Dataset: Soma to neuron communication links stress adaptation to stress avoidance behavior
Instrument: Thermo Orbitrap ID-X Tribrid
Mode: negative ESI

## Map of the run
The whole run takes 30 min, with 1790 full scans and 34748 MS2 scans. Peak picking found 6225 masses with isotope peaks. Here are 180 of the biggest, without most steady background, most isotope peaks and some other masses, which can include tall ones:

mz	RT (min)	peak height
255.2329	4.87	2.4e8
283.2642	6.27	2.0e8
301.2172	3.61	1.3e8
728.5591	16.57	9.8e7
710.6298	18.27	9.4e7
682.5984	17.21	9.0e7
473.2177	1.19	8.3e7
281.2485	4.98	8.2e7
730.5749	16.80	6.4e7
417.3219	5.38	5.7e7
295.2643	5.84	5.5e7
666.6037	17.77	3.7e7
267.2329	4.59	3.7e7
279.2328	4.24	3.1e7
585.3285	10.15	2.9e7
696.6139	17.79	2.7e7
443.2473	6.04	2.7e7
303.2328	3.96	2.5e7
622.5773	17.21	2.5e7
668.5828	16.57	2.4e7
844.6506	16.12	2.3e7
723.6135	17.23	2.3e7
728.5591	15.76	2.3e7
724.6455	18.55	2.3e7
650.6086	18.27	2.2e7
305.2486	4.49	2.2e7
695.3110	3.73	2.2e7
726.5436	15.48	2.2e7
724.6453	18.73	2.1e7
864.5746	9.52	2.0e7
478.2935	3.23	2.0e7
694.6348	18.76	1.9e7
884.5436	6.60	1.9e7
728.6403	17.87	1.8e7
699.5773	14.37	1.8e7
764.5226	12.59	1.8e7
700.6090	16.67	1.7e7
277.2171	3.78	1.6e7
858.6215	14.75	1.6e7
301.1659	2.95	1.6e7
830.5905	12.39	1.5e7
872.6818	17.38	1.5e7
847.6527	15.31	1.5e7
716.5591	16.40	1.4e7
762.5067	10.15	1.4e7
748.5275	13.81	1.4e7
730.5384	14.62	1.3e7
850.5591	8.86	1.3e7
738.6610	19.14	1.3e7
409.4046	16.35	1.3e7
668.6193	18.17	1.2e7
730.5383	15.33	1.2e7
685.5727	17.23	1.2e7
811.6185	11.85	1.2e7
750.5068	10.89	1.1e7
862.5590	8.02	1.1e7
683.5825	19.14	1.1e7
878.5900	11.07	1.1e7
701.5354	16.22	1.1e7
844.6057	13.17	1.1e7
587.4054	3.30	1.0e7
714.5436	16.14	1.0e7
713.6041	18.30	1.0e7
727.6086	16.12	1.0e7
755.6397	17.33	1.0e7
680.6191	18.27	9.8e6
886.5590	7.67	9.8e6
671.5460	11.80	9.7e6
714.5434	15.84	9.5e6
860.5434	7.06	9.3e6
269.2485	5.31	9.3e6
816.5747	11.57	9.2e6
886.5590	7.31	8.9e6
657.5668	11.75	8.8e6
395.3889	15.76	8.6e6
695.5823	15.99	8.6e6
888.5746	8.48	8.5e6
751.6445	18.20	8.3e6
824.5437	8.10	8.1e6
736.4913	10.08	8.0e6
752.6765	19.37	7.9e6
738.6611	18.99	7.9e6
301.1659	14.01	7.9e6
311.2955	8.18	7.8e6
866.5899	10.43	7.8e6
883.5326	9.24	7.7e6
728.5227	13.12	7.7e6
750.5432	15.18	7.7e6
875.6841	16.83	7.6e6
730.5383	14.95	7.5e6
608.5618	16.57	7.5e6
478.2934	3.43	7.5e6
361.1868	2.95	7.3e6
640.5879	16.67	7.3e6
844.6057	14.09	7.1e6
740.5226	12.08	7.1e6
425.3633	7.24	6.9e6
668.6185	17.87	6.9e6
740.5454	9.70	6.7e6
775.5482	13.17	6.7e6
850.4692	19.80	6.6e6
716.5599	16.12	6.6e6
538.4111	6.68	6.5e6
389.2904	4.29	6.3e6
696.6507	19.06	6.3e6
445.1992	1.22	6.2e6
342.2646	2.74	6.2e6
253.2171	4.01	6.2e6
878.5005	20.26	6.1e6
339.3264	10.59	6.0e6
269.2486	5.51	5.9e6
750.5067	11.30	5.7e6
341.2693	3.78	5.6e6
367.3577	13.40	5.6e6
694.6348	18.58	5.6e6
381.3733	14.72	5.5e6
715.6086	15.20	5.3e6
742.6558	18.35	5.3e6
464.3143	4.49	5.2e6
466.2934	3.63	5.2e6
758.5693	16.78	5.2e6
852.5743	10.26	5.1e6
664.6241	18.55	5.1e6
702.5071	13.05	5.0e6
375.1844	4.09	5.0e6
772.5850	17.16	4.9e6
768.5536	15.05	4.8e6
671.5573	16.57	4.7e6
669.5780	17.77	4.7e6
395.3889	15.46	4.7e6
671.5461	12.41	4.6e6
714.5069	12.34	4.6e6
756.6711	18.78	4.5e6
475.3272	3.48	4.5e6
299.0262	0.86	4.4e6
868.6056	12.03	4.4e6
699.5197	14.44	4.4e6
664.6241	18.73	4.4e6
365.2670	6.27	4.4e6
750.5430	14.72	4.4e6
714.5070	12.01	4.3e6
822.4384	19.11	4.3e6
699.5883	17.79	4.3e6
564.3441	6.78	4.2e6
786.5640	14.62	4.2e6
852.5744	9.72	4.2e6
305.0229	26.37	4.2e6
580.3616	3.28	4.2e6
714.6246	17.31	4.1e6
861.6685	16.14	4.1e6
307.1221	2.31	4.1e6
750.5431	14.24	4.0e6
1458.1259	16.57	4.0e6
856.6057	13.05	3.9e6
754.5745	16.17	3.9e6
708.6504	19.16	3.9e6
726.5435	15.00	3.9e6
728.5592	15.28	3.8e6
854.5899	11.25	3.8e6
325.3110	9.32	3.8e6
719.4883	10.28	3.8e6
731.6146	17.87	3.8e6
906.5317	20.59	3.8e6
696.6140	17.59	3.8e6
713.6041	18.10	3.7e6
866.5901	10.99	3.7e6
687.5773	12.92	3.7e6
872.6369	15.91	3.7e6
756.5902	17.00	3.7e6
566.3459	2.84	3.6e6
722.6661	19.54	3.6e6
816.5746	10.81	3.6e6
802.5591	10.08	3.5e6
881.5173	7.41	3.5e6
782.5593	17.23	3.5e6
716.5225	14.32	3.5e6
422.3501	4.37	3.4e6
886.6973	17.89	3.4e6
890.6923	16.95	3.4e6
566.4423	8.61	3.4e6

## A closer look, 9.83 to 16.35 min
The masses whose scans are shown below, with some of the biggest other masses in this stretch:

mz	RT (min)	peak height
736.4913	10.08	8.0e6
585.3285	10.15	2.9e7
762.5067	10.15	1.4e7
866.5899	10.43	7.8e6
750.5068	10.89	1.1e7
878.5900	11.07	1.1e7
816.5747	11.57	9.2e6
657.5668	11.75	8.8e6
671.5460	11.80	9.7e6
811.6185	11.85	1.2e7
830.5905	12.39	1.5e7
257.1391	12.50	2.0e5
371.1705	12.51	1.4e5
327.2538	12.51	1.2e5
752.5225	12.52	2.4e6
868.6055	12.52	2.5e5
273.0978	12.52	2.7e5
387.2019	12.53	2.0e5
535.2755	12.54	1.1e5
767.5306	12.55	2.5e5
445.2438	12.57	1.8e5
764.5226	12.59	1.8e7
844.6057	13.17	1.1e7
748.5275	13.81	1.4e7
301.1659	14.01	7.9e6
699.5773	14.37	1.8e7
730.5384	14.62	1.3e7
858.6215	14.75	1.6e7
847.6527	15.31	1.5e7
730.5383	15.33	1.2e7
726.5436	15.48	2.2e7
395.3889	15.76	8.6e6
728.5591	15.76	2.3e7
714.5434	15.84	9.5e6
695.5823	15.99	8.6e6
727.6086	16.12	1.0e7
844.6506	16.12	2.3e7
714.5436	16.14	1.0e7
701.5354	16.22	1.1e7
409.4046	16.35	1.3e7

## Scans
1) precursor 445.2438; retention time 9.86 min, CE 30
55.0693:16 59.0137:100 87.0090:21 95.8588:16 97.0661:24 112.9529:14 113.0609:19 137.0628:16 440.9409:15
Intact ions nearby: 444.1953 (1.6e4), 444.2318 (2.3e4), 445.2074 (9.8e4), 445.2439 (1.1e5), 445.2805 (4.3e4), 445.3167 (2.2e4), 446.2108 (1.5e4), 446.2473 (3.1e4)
The ion is C22H37O9-. Estimated probability 0.91.
Fragment ions: 113.0609: C6H9O2-; 97.0661: C6H9O-; 87.0090: C3H3O3-; 59.0137: C2H3O2-

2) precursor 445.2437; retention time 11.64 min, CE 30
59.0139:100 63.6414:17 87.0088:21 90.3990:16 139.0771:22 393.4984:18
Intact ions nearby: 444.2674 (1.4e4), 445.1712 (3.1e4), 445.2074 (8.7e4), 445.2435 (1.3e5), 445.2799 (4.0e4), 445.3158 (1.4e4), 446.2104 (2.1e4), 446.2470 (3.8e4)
Ion formula probably C22H37O9-. This scan alone may not settle the call. Estimated probability 0.87. The spectrum may be mixed.
Fragment ions: 139.0771: C8H11O2-; 87.0088: C3H3O3-; 59.0139: C2H3O2-

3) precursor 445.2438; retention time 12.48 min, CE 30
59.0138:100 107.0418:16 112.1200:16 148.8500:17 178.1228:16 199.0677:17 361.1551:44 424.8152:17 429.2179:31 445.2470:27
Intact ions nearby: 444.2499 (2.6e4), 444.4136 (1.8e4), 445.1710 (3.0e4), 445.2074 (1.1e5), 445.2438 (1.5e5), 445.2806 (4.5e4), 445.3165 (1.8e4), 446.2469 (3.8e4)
Ion formula probably C22H37O9-. This scan alone may not settle the call. Some main peaks are unassigned, so the spectrum may be mixed. The spectrum may be mixed.

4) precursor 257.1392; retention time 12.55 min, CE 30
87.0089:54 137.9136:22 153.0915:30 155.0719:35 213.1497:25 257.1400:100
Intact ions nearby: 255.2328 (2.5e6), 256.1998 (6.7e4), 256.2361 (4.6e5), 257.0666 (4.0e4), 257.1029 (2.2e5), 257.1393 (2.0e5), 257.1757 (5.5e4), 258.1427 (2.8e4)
The ion is C13H21O5-. Estimated probability 0.95.
Fragment ions: 257.1400: C13H21O5- (precursor); 213.1497: C12H21O3-; 155.0719: C8H11O3-; 153.0915: C9H13O2-; 87.0089: C3H3O3-

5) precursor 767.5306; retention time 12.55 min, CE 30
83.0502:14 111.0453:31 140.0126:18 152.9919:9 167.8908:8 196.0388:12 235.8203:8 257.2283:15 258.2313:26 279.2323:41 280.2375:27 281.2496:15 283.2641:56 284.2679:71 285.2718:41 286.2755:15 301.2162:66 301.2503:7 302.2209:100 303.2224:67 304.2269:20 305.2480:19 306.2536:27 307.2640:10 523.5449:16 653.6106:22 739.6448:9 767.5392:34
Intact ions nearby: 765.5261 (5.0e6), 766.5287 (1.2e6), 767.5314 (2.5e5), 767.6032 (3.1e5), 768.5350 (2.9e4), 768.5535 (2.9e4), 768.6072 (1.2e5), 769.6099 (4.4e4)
No annotation. The spectrum may be mixed.

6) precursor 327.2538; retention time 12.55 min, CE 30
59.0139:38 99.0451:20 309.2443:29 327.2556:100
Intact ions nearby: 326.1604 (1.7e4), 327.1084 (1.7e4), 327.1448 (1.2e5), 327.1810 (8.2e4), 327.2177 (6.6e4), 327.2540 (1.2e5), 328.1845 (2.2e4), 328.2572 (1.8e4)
The ion is C19H35O4-. Estimated probability 0.98.
Fragment ions: 327.2556: C19H35O4- (precursor); 309.2443: C19H33O3-; 99.0451: C5H7O2-; 59.0139: C2H3O2-

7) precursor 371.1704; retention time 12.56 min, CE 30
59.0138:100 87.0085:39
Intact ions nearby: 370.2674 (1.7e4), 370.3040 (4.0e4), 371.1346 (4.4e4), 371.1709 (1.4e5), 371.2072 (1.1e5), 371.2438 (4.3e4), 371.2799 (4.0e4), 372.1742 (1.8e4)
The ion is C18H27O8-. Estimated probability 0.99.
Fragment ions: 87.0085: C3H3O3-; 59.0138: C2H3O2-

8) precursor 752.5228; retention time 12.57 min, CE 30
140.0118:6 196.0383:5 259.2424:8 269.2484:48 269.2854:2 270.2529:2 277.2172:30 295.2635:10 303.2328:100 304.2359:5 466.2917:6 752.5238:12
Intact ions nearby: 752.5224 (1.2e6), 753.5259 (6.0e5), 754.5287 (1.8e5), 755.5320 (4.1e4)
PE 17:0_20:4, C42H76NO8P, [M-H]-; phosphatidylethanolamine by its class-specific fragments.
Fragment ions: 752.5238: C42H75NO8P- (precursor); 303.2328: C20H31O2-; 295.2635: C19H35O2-; 277.2172: C18H29O2-; 269.2484: C17H33O2-; 259.2424: C19H31-; 196.0383: C5H11NO5P-; 140.0118: C2H7NO4P-

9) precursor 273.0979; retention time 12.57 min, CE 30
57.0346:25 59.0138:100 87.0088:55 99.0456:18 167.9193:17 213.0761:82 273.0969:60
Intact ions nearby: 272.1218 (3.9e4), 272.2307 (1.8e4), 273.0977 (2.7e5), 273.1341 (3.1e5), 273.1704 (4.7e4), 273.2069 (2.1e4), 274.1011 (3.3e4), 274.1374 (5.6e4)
The ion is C12H17O7-. Estimated probability 0.99.
Fragment ions: 273.0969: C12H17O7- (precursor); 213.0761: C10H13O5-; 99.0456: C5H7O2-; 87.0088: C3H3O3-; 59.0138: C2H3O2-; 57.0346: C3H5O-

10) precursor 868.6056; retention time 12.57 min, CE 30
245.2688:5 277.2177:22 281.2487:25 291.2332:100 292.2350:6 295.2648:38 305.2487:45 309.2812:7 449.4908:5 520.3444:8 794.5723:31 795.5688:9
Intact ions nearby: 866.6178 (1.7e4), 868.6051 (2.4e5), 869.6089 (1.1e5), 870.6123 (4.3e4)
Lipid: PC 38:4 (C46H84NO8P, [M+CH3COO]-). Only the total of carbons and double bonds is known.
Fragment ions: 794.5723: C45H81NO8P-; 305.2487: C20H33O2-; 295.2648: C19H35O2-; 291.2332: C19H31O2-; 281.2487: C18H33O2-; 277.2177: C18H29O2-

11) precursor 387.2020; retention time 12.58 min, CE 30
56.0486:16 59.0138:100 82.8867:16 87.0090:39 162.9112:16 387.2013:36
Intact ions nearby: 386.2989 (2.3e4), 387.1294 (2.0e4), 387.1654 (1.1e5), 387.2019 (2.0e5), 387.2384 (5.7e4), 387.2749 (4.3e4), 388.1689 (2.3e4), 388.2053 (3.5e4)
The ion is C19H31O8-. Estimated probability 0.91.
Fragment ions: 387.2013: C19H31O8- (precursor); 87.0090: C3H3O3-; 59.0138: C2H3O2-

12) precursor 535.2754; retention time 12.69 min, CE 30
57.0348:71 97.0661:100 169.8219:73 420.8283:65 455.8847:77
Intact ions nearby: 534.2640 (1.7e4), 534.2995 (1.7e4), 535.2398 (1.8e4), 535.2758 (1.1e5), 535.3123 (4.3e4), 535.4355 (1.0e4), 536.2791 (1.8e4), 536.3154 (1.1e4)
Ion formula probably C25H43O12-. This ion alone may not settle the call. Some main peaks are unassigned, so the spectrum may be mixed.

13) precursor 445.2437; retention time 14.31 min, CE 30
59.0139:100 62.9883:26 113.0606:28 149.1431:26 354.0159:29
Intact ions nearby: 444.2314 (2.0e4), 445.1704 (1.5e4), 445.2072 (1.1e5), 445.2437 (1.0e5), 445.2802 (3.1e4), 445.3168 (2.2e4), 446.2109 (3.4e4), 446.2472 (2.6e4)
Ion formula probably C22H37O9-. This scan alone may not settle the call. Estimated probability 0.74. The spectrum may be mixed.
Fragment ions: 113.0606: C6H9O2-; 59.0139: C2H3O2-

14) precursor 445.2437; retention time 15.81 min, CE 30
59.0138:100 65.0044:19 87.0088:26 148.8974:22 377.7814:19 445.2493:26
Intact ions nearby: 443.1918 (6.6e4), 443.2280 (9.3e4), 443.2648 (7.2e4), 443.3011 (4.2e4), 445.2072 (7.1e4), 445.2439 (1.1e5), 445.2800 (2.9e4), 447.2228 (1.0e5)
Ion formula probably C22H37O9-. This scan alone may not settle the call. Estimated probability 0.89.
Fragment ions: 445.2493: C22H37O9- (precursor); 87.0088: C3H3O3-; 59.0138: C2H3O2-

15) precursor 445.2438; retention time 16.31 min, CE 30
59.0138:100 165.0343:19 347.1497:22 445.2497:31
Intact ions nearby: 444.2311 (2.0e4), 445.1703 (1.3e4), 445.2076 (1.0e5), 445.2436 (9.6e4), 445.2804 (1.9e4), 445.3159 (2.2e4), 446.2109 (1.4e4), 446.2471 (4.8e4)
Ion formula probably C22H37O9-. This scan alone may not settle the call. Estimated probability 0.89. The spectrum may be mixed.
Fragment ions: 347.1497: C19H23O6-; 59.0138: C2H3O2-

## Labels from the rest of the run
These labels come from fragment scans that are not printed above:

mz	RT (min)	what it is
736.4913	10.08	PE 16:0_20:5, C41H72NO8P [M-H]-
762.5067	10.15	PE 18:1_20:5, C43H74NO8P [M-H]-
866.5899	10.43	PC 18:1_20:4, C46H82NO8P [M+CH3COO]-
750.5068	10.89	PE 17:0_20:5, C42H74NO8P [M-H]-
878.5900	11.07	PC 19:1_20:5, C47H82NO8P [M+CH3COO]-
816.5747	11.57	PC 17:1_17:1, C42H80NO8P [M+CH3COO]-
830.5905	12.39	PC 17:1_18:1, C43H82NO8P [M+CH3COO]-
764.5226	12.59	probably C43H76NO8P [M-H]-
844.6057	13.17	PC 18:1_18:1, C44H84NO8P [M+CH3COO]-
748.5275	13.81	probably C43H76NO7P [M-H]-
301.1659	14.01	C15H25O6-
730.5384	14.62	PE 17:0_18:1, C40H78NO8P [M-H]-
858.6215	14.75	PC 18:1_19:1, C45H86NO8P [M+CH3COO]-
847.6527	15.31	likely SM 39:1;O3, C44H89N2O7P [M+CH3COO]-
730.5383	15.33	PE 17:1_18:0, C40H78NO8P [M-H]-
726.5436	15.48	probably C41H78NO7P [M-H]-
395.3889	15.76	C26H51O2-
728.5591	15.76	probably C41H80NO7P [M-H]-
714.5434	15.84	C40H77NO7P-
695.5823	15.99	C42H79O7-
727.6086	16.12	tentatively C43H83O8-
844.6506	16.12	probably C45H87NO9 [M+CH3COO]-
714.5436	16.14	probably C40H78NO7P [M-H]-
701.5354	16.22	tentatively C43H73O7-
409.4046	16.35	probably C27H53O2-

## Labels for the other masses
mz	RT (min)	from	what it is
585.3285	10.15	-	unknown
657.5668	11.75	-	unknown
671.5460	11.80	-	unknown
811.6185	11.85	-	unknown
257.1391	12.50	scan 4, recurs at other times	C13H21O5- (perhaps background, or a peak's tail)
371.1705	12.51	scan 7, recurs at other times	C18H27O8- (perhaps background, or a peak's tail)
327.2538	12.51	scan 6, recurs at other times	C19H35O4- (perhaps background, or a peak's tail)
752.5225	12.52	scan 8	PE 17:0_20:4, C42H76NO8P [M-H]-
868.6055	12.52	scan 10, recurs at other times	PC 38:4, C46H84NO8P [M+CH3COO]- (perhaps background, or a peak's tail)
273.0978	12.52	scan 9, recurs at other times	C12H17O7- (perhaps background, or a peak's tail)
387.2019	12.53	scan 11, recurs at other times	C19H31O8- (perhaps background, or a peak's tail)
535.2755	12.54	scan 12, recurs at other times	tentatively C25H43O12- (the spectrum may be mixed) (perhaps background, or a peak's tail)
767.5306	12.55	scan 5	unknown
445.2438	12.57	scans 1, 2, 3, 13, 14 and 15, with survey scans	probably an isotope peak of 443.2470, and not the ion that its scan alone suggests
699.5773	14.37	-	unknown